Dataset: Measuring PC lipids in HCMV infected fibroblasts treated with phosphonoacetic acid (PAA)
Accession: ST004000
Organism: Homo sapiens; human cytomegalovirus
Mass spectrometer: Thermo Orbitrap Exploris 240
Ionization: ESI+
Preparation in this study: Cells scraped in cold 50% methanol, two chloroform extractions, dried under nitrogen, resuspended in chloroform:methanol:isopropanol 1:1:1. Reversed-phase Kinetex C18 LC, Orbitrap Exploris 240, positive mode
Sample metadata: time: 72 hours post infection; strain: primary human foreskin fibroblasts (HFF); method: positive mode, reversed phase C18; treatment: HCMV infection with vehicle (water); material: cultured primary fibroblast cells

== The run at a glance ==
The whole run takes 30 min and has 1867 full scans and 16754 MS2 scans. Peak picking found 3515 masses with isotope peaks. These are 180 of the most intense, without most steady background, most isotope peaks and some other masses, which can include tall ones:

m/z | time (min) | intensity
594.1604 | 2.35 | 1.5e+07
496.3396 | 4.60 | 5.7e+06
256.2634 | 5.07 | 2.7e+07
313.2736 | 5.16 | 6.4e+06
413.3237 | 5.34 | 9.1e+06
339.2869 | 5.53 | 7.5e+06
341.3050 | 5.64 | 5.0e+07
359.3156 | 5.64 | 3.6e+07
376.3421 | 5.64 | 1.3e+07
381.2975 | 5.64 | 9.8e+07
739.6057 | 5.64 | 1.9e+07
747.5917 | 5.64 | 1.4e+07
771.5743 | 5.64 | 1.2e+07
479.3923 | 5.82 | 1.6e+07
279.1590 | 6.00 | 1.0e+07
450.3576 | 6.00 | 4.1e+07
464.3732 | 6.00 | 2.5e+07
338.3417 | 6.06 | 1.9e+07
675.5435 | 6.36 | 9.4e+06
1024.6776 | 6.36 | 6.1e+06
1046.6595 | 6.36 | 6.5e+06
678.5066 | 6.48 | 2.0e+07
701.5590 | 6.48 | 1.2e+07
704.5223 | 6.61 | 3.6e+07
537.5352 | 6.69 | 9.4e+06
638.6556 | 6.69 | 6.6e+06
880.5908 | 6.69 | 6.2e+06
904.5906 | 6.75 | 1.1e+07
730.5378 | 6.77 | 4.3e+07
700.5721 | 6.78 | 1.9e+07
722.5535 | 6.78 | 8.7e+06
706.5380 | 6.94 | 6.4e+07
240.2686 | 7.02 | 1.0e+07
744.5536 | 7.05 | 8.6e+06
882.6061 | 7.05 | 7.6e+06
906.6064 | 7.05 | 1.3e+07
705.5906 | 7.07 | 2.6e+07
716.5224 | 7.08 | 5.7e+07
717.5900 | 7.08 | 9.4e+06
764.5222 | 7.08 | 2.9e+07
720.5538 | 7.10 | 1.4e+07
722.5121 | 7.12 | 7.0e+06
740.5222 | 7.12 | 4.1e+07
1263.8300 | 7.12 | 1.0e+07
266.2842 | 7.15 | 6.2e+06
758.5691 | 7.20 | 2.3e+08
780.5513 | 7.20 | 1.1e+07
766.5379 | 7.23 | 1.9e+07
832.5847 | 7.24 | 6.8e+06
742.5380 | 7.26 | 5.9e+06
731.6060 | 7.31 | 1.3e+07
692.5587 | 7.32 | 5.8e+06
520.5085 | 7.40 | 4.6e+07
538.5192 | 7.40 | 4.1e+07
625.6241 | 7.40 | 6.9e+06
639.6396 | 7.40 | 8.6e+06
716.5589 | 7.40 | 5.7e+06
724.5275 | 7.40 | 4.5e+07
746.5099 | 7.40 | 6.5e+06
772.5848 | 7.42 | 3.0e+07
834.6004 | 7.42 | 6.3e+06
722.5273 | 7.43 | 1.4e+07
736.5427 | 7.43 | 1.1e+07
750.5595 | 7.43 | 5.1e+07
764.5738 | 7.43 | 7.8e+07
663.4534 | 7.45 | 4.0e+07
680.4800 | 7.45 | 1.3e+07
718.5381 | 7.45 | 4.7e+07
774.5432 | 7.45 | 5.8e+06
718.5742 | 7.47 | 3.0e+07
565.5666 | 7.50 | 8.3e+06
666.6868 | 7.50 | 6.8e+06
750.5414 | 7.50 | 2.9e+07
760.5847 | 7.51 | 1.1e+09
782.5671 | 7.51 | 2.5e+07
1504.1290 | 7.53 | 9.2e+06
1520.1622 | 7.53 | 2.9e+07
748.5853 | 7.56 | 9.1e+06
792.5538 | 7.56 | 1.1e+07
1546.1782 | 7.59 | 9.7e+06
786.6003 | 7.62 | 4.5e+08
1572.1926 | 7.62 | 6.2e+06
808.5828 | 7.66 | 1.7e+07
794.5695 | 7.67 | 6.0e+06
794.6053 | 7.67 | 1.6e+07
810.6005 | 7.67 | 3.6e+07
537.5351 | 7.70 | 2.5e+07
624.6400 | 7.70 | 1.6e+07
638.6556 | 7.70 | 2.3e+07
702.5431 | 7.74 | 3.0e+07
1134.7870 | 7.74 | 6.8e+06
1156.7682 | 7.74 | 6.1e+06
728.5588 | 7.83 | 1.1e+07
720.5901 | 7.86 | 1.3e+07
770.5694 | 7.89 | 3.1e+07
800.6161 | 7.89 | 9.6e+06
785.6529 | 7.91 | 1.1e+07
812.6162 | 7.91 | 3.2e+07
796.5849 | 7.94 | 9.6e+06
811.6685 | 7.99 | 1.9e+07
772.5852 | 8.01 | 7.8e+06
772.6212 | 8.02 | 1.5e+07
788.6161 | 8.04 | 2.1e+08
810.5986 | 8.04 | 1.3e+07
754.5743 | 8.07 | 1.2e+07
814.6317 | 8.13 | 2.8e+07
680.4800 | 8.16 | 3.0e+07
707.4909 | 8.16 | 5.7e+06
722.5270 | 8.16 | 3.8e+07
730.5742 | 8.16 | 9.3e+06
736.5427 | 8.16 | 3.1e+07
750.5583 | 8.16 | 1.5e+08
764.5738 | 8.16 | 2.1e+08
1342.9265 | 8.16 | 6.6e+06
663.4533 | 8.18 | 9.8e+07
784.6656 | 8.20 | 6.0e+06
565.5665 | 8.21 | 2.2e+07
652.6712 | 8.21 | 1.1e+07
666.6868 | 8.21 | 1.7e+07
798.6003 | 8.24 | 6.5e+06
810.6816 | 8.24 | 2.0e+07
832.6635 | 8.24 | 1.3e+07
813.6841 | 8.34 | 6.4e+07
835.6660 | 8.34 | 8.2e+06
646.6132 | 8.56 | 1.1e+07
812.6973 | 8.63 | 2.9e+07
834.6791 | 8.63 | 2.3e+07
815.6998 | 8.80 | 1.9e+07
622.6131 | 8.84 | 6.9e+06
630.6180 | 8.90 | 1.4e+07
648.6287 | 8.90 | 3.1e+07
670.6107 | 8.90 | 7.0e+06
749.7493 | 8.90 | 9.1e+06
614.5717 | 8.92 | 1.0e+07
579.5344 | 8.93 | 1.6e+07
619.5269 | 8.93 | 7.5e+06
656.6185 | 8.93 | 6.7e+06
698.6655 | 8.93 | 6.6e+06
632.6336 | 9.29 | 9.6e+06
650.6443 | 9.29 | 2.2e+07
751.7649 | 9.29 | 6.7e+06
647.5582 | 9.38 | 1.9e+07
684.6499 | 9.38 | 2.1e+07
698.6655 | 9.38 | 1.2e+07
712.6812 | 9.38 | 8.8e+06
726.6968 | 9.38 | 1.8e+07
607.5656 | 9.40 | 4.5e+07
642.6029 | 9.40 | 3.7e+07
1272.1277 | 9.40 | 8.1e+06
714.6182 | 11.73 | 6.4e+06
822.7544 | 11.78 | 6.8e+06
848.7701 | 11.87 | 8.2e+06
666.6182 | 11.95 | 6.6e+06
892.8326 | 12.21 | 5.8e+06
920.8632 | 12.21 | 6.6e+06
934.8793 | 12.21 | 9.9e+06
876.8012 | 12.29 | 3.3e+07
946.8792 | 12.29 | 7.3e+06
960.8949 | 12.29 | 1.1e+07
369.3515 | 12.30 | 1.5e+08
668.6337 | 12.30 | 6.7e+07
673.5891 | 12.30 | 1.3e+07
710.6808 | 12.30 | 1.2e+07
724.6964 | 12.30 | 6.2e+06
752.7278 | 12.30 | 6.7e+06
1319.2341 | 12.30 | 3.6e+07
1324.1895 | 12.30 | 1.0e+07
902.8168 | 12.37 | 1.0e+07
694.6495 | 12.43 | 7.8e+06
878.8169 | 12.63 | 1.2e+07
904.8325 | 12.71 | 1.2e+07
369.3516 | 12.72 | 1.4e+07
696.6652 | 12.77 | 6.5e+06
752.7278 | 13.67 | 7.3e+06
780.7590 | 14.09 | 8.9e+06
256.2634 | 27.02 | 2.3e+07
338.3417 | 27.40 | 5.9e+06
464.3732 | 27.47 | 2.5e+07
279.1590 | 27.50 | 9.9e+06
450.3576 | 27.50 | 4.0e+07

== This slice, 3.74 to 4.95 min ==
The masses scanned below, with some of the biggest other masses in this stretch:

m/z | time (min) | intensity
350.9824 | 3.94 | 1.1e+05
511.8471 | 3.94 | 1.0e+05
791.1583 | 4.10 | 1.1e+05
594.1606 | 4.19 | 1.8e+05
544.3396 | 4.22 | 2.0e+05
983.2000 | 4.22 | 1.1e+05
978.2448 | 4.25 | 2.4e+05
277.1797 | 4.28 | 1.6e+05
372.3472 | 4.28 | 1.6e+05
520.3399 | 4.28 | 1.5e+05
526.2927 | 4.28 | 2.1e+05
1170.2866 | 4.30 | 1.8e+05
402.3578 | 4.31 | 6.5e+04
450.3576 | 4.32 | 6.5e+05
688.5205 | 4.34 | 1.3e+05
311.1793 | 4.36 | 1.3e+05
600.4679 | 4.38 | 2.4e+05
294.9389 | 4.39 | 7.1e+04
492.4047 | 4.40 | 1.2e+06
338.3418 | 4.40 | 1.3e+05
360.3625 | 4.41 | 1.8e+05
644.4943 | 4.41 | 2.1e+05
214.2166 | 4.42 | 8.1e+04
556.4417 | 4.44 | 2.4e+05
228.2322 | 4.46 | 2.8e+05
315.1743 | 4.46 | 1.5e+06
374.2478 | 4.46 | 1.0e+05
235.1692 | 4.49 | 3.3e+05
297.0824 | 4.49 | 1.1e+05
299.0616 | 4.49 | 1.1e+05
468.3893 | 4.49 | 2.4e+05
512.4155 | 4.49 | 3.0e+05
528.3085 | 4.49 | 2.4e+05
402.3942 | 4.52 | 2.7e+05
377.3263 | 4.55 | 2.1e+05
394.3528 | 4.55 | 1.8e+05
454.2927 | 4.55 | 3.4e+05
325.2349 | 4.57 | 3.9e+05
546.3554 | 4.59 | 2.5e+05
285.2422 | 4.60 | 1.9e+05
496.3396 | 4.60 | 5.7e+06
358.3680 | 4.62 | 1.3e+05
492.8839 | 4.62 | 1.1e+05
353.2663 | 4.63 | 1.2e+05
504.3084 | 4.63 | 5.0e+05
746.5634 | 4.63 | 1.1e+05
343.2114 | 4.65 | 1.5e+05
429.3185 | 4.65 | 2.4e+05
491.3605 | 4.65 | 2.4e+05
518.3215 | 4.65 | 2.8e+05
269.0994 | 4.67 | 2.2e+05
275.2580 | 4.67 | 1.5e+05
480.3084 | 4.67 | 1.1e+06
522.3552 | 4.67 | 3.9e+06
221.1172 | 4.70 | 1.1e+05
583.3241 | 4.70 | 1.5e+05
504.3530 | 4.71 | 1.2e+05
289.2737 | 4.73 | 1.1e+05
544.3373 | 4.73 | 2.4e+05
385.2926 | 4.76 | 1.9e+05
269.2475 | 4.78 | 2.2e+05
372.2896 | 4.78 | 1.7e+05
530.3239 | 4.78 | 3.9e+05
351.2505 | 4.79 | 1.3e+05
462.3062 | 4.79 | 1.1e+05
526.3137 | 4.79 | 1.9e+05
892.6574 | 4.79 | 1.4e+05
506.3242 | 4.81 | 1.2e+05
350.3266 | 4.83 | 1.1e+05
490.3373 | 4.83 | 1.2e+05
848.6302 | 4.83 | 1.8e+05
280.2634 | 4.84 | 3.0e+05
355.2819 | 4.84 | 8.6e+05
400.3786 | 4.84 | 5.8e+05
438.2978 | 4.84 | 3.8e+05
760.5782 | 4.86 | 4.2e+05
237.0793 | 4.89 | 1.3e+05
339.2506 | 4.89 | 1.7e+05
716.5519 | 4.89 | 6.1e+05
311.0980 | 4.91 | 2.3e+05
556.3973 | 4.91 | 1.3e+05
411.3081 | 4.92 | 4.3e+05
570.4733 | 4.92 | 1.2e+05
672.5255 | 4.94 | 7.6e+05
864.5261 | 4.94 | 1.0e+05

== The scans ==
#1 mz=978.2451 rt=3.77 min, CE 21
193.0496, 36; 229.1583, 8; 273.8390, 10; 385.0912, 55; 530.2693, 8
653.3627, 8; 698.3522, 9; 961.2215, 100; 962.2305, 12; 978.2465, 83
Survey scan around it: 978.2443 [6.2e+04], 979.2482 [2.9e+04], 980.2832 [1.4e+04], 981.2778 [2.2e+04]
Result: Fragment formulas: 385.0912 C20H17O8+, 229.1583 C16H21O+, 193.0496 C10H9O4+. Ion formula C50H44NO20+; adduct and structure open.

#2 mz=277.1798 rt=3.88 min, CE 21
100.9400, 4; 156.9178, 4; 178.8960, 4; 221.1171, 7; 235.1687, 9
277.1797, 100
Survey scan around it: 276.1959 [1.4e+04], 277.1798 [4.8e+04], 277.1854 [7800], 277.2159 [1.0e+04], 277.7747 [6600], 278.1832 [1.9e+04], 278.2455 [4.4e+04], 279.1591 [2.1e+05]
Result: Assigned product ions: 235.1687 C15H23O2+, 221.1171 C13H17O3+. Ion formula C17H25O3+; adduct and structure open. Estimated probability 0.95.
Structure candidates for C17H24O3 [M+H]+, most likely first: COc1c2c(cc3c1OC(C)(C)CC3)OC(C)(C)CC2, p=8% | COc1cc(CC=C(C)C)c(O)c2c1CCC(C)(C)O2, p=4% | CCCCC(=O)c1c(O)cc(O)c(CC=C(C)C)c1C, p=3% | other, p=85%

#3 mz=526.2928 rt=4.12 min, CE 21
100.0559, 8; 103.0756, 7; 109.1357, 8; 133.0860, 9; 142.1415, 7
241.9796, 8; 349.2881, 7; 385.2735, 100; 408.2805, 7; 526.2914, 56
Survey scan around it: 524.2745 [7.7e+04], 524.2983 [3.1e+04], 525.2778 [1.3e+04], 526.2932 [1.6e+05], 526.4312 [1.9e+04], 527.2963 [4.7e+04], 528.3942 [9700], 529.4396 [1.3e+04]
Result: Assigned ions: 385.2735 C25H37O3+, 349.2881 C26H37+, 103.0756 C5H11O2+. lysophosphatidylethanolamine; LPE 22:6; C27H44NO7P; [M+H]+.

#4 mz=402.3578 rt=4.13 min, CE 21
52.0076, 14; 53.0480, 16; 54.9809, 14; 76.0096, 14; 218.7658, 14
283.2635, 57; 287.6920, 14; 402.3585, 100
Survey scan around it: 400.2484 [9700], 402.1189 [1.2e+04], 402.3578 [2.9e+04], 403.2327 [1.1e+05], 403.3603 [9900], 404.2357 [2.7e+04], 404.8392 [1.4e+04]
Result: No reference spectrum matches. Tentative formulas, best first: C23H48NO4+ 0.19.

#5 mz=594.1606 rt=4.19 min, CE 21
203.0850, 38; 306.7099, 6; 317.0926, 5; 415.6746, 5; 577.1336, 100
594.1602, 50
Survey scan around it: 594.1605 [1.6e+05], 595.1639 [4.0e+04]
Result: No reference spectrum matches. Tentative formulas, best first: C30H28NO12+ 0.88. The first would be C30H24O12 as [M+NH4]+. If C30H28NO12+: fragment formulas: 577.1336 C30H25O12+, 203.0850 C16H11+. Precursor loses NH3 to 577.1336.

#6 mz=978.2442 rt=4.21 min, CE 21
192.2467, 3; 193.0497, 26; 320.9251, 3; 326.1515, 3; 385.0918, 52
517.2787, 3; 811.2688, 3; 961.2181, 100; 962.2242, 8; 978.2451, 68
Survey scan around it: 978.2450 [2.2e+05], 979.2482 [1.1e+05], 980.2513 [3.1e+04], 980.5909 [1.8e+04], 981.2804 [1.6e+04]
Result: Assigned product ions: 961.2181 C50H41O20+, 385.0918 C20H17O8+, 193.0497 C10H9O4+. Likely O=C1OCCOC(=O)c2ccc(cc2)C(=O)OCCOC(=O)c2ccc(cc2)C(=O)OCCOC(=O)c2ccc(cc2)C(=O)OCCOC(=O)c2ccc(cc2)C(=O)OCCOC(=O)c2ccc1cc2 (C50H40O20, [M+NH4]+). Estimated probability 0.79.
Structure candidates for C50H40O20 [M+NH4]+, most likely first: O=C1OCCOC(=O)c2ccc(cc2)C(=O)OCCOC(=O)c2ccc(cc2)C(=O)OCCOC(=O)c2ccc(cc2)C(=O)OCCOC(=O)c2ccc(cc2)C(=O)OCCOC(=O)c2ccc1cc2, p=79% | other, p=21%

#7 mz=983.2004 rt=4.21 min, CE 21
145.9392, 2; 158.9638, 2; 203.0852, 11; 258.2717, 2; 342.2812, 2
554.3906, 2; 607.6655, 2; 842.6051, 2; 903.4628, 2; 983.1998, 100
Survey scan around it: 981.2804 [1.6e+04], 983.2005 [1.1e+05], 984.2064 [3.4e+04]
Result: Appears at about the same time as scan 6, and together they fit one molecule, C50H40O20, as [M+NH4]+ there and [M+Na]+ here. So this ion is probably C50H40NaO20+.

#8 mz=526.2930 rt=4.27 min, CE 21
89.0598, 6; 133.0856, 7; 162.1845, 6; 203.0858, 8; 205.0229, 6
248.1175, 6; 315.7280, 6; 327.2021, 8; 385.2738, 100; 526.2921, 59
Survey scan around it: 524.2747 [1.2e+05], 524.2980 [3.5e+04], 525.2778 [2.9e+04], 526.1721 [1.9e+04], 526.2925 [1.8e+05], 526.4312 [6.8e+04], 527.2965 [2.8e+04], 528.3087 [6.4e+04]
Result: Assigned ions: 385.2738 C25H37O3+, 203.0858 C16H11+. lysophosphatidylethanolamine; LPE 22:6; C27H44NO7P; [M+H]+. Double-bond position and branching are not determined.

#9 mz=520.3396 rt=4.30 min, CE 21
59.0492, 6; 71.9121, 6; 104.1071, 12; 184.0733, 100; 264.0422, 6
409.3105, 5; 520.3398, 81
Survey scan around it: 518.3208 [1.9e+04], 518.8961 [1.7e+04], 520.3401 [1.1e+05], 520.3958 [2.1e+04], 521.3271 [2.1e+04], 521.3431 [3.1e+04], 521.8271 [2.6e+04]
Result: Fragment formulas: 184.0733 C5H15NO4P+, 104.1071 C5H14NO+, 59.0492 C3H7O+. [M+H]+ of LPC 18:2, C26H50NO7P (rule-based lipid annotation).

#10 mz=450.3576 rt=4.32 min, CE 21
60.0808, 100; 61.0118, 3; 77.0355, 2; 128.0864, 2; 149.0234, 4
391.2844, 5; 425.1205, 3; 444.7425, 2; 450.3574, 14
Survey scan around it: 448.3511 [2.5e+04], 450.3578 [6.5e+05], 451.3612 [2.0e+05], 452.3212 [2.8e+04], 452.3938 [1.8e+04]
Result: Assigned product ions: 391.2844 C24H39O4+, 60.0808 C3H10N+. Ion formula C27H48NO4+; adduct and structure open. Estimated probability 0.97.

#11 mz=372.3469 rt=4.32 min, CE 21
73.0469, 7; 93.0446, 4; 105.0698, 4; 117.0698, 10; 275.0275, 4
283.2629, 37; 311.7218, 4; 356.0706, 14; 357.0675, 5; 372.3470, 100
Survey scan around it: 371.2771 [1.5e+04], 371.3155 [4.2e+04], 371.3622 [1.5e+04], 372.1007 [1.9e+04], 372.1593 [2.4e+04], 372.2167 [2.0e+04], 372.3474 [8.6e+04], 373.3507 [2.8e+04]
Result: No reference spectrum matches. No confident formula.

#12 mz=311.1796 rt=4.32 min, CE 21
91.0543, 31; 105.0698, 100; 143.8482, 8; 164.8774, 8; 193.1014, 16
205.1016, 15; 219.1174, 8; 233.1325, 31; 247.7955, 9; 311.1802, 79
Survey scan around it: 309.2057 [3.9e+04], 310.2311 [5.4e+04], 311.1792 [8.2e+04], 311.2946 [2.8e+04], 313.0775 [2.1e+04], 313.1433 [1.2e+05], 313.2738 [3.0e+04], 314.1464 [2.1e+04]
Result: Fragment formulas: 233.1325 C18H17+, 105.0698 C8H9+, 91.0543 C7H7+. Level 4: C24H23+.

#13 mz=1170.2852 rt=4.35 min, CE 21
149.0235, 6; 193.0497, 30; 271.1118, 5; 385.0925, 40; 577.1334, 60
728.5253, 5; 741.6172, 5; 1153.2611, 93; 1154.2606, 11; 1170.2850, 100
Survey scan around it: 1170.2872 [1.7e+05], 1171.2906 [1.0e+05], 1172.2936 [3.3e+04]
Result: Peaks explained: 1153.2611 C60H49O24+, 385.0925 C20H17O8+, 193.0497 C10H9O4+, 149.0235 C8H5O3+. Tentative composition C60H52NO24+. Estimated probability 0.78.

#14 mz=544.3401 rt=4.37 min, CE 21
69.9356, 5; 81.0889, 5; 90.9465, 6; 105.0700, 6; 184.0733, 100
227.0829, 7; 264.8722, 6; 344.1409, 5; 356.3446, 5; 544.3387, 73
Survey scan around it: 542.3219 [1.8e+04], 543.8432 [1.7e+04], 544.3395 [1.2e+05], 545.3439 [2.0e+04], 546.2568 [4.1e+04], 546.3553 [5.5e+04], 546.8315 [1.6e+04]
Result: Likely formula C28H50NO7P ([M+H]+, ion C28H51NO7P+). Estimated probability 0.87. Class: Glycerophospholipids. This scan alone may not settle the call.

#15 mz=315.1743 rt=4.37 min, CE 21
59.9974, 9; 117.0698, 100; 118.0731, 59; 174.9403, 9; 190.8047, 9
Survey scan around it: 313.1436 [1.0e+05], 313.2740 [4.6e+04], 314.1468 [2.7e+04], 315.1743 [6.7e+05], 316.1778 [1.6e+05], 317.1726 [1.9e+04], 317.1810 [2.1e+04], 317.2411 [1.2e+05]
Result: Tentative composition C23H23O+. This scan alone may not settle the call. Estimated probability 0.76.

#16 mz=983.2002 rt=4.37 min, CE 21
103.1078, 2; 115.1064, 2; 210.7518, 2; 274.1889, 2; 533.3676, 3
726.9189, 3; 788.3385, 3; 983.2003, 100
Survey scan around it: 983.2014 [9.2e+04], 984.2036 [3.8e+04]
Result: Elutes with scan 6, and the two masses fit one molecule, C50H40O20, as [M+NH4]+ there and [M+Na]+ here. The ion is then C50H40NaO20+.

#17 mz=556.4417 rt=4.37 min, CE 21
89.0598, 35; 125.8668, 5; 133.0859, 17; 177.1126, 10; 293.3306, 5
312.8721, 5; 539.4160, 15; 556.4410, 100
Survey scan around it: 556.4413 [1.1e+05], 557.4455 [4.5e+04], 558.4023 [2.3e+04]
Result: Peaks explained: 539.4160 C28H59O9+, 133.0859 C6H13O3+, 89.0598 C4H9O2+. Likely Octaethylene glycol monododecyl ether, CCCCCCCCCCCCOCCOCCOCCOCCOCCOCCOCCOCCO or a close isomer (C28H58O9, [M+NH4]+). Estimated probability 0.74. Class: Organooxygen compounds.

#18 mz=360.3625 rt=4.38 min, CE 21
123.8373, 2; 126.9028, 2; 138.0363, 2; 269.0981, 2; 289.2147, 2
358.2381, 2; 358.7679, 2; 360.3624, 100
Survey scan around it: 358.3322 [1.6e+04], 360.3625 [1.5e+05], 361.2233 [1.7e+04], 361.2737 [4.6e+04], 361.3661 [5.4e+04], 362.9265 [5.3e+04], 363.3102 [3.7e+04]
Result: Ion formula C25H46N+; adduct and structure open. This scan alone may not settle the call.

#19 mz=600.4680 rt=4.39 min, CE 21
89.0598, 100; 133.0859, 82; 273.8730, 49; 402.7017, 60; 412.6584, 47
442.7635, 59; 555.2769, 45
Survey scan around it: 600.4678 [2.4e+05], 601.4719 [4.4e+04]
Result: Fragments: 133.0859 C6H13O3+, 89.0598 C4H9O2+. Tentatively Polidocanol, CCCCCCCCCCCCOCCOCCOCCOCCOCCOCCOCCOCCOCCO or a related isomer (C30H62O10, [M+NH4]+). Much of the strong signal is not assigned to this ion.

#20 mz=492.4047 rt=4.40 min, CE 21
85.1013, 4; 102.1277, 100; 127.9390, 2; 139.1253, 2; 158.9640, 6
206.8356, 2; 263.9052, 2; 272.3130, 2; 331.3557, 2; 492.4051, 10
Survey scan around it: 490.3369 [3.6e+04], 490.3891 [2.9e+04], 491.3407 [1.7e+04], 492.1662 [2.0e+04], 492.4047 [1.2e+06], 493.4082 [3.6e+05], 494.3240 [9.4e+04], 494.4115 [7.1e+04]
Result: Tentatively CCCCCCNC(=O)CCC(C)C1CCC2C3C(O)CC4CC(O)CCC4(C)C3CC(O)C12C or a related isomer (C30H53NO4, [M+H]+). Estimated probability 0.62.
Structure candidates for C30H53NO4 [M+H]+, most likely first: CCCCCCNC(=O)CCC(C)C1CCC2C3C(O)CC4CC(O)CCC4(C)C3CC(O)C12C, p=24% | CCCCCCNC(=O)CCC(C)C1CCC2C3C(O)C(O)C4CC(O)CCC4(C)C3CCC12C (in silico), p=4% | other, p=72%

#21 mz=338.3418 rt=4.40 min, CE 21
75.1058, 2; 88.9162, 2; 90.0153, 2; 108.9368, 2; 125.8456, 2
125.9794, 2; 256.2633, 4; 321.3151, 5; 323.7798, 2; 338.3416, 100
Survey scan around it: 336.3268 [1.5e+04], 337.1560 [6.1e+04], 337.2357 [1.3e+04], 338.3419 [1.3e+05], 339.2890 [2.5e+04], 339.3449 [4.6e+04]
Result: Fragment formulas: 321.3151 C22H41O+, 256.2633 C16H34NO+. Likely formula C22H43NO ([M+H]+, ion C22H44NO+).

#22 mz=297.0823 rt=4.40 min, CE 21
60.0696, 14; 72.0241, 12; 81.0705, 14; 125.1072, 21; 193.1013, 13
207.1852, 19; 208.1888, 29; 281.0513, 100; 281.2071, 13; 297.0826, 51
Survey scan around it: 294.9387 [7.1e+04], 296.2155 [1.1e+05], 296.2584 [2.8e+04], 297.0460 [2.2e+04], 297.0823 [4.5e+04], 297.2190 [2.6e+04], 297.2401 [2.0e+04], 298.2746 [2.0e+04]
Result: Reads as siloxane background ion. This scan alone may not settle the call. Estimated probability 0.93. The spectrum may be mixed.

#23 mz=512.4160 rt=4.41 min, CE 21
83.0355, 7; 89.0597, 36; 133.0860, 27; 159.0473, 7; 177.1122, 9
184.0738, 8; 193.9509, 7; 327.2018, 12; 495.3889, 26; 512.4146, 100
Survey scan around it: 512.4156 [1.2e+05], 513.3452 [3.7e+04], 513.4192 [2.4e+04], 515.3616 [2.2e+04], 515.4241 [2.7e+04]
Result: Peaks explained: 495.3889 C26H55O8+, 327.2018 C14H31O8+, 133.0860 C6H13O3+, 89.0597 C4H9O2+. Tentative composition C26H58NO8+. Estimated probability 0.53.
Structure candidates for C26H54O8 [M+NH4]+, most likely first: Dodecylheptaglycol, CCCCCCCCCCCCOCCOCCOCCOCCOCCOCCOCCO, p=26% | other, p=74%

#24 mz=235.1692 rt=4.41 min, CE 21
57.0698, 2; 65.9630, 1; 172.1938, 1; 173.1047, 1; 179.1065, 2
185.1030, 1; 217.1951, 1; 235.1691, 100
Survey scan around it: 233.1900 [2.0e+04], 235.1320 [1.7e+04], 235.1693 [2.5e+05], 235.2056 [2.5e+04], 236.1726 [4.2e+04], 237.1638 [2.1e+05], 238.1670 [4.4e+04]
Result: Assigned ions: 179.1065 C11H15O2+, 57.0698 C4H9+. Tentatively 3,5-Ditert-butyl-4-hydroxybenzaldehyde, CC(C)(C)c1cc(C=O)cc(C(C)(C)C)c1O or a related isomer (C15H22O2, [M+H]+).

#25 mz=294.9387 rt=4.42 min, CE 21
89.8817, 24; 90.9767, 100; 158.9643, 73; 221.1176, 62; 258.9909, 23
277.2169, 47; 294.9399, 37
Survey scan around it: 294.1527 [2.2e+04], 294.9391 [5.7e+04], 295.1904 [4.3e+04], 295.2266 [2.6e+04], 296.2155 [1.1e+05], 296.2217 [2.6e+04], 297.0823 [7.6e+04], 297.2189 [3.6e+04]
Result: Reads as salt cluster ion. Estimated probability 0.96. The spectrum may be mixed.

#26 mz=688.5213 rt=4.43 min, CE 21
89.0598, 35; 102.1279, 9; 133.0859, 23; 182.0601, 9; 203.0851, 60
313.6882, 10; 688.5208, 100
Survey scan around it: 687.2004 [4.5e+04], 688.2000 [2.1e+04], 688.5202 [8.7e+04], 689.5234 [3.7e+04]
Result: Likely formula C34H70O12 ([M+NH4]+, ion C34H74NO12+). This scan alone may not settle the call. Estimated probability 0.76.
Structure candidates for C34H70O12 [M+NH4]+, most likely first: CCCCCCCCCCCCOCCOCCOCCOCCOCCOCCOCCOCCOCCOCCOCCO, p=33% | CCCCCCOCCOCCOCCOCCOCCOCCOCCOCCOCCOCCOCCOCCCCCC, p=3% | CCCCCCCOCCOCCOCCOCCOCCOCCOCCOCCOCCOCCOCCOCCCCC, p=3% | other, p=61%

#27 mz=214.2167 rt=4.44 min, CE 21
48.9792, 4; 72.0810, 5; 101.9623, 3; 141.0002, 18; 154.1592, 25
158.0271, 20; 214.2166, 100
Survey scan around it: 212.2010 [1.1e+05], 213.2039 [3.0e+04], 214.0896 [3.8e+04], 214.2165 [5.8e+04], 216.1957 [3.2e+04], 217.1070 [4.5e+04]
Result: Fragment formulas: 154.1592 C10H20N+, 72.0810 C4H10N+. Tentative composition C13H28NO+.

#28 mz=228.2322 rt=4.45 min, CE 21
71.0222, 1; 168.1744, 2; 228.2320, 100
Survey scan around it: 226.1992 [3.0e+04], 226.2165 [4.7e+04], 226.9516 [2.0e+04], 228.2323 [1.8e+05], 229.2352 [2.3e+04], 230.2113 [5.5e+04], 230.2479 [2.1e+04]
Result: Ion formula C14H30NO+; adduct and structure open. This scan alone may not settle the call. Estimated probability 0.98.

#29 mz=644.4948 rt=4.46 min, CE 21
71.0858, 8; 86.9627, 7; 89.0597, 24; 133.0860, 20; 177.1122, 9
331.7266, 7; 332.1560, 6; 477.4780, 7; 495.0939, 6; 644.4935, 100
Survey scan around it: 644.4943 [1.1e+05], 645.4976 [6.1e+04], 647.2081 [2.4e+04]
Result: Assigned product ions: 177.1122 C8H17O4+, 133.0860 C6H13O3+, 89.0597 C4H9O2+. Likely CCCCCCCCCCCCOCCOCCOCCOCCOCCOCCOCCOCCOCCOCCO or a close isomer (C32H66O11, [M+NH4]+). Estimated probability 0.70. Class: Organooxygen compounds.

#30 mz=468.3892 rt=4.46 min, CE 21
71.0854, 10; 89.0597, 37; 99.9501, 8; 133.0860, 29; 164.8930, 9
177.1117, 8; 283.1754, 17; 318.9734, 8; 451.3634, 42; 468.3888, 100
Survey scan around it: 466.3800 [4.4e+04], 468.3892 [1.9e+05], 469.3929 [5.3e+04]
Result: Assigned ions: 451.3634 C24H51O7+, 283.1754 C12H27O7+. Tentatively Hexaethylene glycol monododecyl ether, CCCCCCCCCCCCOCCOCCOCCOCCOCCOCCO or a related isomer (C24H50O7, [M+NH4]+). Estimated probability 0.63. Class: Organooxygen compounds.

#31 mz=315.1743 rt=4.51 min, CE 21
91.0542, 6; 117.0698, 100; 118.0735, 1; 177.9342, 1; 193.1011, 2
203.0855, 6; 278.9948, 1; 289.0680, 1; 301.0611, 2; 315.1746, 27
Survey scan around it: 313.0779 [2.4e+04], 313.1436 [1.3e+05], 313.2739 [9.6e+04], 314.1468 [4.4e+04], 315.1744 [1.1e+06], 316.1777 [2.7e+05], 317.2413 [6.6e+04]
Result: Tentative composition C23H23O+. This scan alone may not settle the call. Estimated probability 0.76.

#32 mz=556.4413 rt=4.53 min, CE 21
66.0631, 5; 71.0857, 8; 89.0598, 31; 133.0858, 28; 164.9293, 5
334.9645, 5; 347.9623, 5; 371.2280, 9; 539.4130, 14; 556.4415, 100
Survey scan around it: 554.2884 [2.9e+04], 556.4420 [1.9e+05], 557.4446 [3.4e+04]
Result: Assigned ions: 133.0858 C6H13O3+, 89.0598 C4H9O2+. Tentatively Octaethylene glycol monododecyl ether, CCCCCCCCCCCCOCCOCCOCCOCCOCCOCCOCCOCCO or a related isomer (C28H58O9, [M+NH4]+). Estimated probability 0.62. Class: Organooxygen compounds.

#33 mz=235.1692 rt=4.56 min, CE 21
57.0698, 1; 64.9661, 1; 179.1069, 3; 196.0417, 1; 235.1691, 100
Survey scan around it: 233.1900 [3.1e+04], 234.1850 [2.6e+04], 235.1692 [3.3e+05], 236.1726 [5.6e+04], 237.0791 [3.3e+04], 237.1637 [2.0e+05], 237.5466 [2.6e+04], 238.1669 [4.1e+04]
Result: Peaks explained: 179.1069 C11H15O2+, 57.0698 C4H9+. Likely formula C15H22O2 ([M+H]+, ion C15H23O2+). Estimated probability 0.74.
Structure candidates for C15H22O2 [M+H]+, most likely first: 3,5-Di-tert-butylsalicylaldehyde, CC(C)(C)c1cc(C=O)c(O)c(C(C)(C)C)c1, p=25% | 3,5-Ditert-butyl-4-hydroxybenzaldehyde, CC(C)(C)c1cc(C=O)cc(C(C)(C)C)c1O, p=11% | butan-2-yl 4-tert-butylbenzoate, CCC(C)OC(=O)c1ccc(C(C)(C)C)cc1, p=4% | other, p=60%

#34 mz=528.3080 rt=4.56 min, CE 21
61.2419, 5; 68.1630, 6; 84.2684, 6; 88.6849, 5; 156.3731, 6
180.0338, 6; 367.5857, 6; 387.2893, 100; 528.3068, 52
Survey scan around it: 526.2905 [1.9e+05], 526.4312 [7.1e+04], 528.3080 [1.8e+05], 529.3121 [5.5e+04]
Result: Tentative composition C27H47NO7P+. This scan alone may not settle the call. Estimated probability 0.80.

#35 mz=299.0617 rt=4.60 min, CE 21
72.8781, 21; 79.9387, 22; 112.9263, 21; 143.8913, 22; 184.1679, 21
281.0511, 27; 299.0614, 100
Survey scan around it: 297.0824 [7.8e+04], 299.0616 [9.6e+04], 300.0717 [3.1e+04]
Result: Reads as inorganic or metal-containing ion. Estimated probability 0.65.

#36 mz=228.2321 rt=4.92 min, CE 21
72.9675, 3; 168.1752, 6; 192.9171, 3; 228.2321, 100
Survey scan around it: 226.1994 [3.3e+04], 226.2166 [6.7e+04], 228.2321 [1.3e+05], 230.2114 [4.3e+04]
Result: Tentative composition C14H30NO+. Estimated probability 0.83.

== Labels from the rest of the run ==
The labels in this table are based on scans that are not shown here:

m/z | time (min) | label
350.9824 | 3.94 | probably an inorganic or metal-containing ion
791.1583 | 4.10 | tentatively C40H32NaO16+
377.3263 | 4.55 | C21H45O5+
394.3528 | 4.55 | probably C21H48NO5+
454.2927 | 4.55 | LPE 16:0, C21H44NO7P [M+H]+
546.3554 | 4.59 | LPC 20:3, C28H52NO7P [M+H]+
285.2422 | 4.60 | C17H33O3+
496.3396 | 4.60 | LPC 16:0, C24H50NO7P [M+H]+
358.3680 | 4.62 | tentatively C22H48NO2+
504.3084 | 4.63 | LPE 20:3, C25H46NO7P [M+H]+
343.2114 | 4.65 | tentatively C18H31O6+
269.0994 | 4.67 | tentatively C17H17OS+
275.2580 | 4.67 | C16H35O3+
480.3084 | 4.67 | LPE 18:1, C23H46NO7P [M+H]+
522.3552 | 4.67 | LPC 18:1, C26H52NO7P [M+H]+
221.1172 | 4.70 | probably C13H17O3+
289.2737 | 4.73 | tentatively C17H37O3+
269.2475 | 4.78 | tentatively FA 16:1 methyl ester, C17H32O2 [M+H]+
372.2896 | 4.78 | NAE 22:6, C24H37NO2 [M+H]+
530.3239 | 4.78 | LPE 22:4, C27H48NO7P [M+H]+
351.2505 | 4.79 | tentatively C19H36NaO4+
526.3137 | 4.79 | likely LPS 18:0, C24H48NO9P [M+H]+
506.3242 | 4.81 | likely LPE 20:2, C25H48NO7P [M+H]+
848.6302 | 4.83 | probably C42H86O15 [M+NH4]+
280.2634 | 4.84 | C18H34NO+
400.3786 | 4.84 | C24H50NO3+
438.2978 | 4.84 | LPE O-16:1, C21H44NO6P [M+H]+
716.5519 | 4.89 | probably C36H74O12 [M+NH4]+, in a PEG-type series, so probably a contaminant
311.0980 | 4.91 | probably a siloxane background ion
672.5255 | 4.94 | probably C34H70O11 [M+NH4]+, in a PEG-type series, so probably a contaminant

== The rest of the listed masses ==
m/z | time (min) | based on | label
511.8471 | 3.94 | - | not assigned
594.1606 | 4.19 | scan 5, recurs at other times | not assigned (perhaps background, or a peak's tail)
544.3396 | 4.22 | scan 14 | probably C28H50NO7P [M+H]+
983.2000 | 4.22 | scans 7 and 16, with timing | probably [M+Na]+ of the molecule that gives 978.2448 (C50H40O20), usually a lab contaminant
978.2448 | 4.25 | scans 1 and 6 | likely O=C1OCCOC(=O)c2ccc(cc2)C(=O)OCCOC(=O)c2ccc(cc2)C(=O)OCCOC(=O)c2ccc(cc2)C(=O)OCCOC(=O)c2ccc(cc2)C(=O)OCCOC(=O)c2ccc1cc2, C50H40O20 [M+NH4]+, usually a lab contaminant
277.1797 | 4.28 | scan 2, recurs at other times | C17H25O3+ (perhaps background, or a peak's tail)
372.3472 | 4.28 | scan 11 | not assigned
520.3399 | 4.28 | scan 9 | LPC 18:2, C26H50NO7P [M+H]+
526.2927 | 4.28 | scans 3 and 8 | LPE 22:6, C27H44NO7P [M+H]+
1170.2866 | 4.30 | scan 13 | tentatively C60H52NO24+
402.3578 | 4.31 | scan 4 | not assigned
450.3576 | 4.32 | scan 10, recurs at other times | C27H48NO4+ (perhaps background, or a peak's tail)
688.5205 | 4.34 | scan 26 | probably C34H70O12 [M+NH4]+
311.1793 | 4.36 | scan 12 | C24H23+
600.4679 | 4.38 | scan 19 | tentatively Polidocanol or an isomer, C30H62O10 [M+NH4]+ (the spectrum may be mixed), usually a lab contaminant
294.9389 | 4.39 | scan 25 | probably a salt cluster ion
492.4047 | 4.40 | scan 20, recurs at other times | tentatively CCCCCCNC(=O)CCC(C)C1CCC2C3C(O)CC4CC(O)CCC4(C)C3CC(O)C12C or an isomer, C30H53NO4 [M+H]+ (perhaps background, or a peak's tail)
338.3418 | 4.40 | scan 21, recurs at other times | probably C22H43NO [M+H]+ (perhaps background, or a peak's tail)
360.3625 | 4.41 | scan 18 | probably C25H46N+
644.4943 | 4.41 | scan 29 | likely CCCCCCCCCCCCOCCOCCOCCOCCOCCOCCOCCOCCOCCOCCO or an isomer, C32H66O11 [M+NH4]+, usually a lab contaminant
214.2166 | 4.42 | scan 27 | tentatively C13H28NO+
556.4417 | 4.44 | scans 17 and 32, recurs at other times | likely Octaethylene glycol monododecyl ether or an isomer, C28H58O9 [M+NH4]+, usually a lab contaminant (perhaps background, or a peak's tail)
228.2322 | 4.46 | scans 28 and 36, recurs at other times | probably C14H30NO+ (perhaps background, or a peak's tail)
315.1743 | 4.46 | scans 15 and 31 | tentatively C23H23O+
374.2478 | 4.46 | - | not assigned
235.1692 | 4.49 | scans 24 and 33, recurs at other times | tentatively 3,5-Ditert-butyl-4-hydroxybenzaldehyde or an isomer, C15H22O2 [M+H]+, usually a lab contaminant (perhaps background, or a peak's tail)
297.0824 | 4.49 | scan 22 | probably a siloxane background ion
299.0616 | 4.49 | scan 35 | probably an inorganic or metal-containing ion
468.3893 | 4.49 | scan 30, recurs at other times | tentatively Hexaethylene glycol monododecyl ether or an isomer, C24H50O7 [M+NH4]+, usually a lab contaminant (perhaps background, or a peak's tail)
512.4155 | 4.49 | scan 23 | tentatively C26H58NO8+
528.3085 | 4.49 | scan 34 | tentatively C27H47NO7P+
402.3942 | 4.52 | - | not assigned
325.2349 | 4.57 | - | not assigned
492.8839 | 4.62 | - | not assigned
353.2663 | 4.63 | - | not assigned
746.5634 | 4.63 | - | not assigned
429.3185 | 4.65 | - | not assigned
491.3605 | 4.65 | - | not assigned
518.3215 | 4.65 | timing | probably [M+Na]+ of the molecule that gives 496.3396 (LPC 16:0)
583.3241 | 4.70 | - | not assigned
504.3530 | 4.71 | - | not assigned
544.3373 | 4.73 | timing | probably [M+Na]+ of the molecule that gives 522.3552 (LPC 18:1)
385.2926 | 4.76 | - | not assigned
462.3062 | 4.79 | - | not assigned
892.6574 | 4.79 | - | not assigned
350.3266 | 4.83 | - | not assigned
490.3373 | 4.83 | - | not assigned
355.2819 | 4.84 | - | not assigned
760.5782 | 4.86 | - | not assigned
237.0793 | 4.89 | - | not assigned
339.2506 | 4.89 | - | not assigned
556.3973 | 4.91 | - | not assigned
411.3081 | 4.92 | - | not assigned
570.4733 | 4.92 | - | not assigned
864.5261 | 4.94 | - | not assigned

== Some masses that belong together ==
- At 4.25 min, 2 masses probably come from one molecule, likely O=C1OCCOC(=O)c2ccc(cc2)C(=O)OCCOC(=O)c2ccc(cc2)C(=O)OCCOC(=O)c2ccc(cc2)C(=O)OCCOC(=O)c2ccc(cc2)C(=O)OCCOC(=O)c2ccc1cc2 (C50H40O20), usually a lab contaminant: 978.2448 [M+NH4]+ and 983.2000 [M+Na]+.
- At 4.60 min, 2 masses probably come from one molecule, LPC 16:0 (C24H50NO7P): 496.3396 [M+H]+ and 518.3215 [M+Na]+.
- At 4.67 min, 2 masses probably come from one molecule, LPC 18:1 (C26H52NO7P): 522.3552 [M+H]+ and 544.3373 [M+Na]+.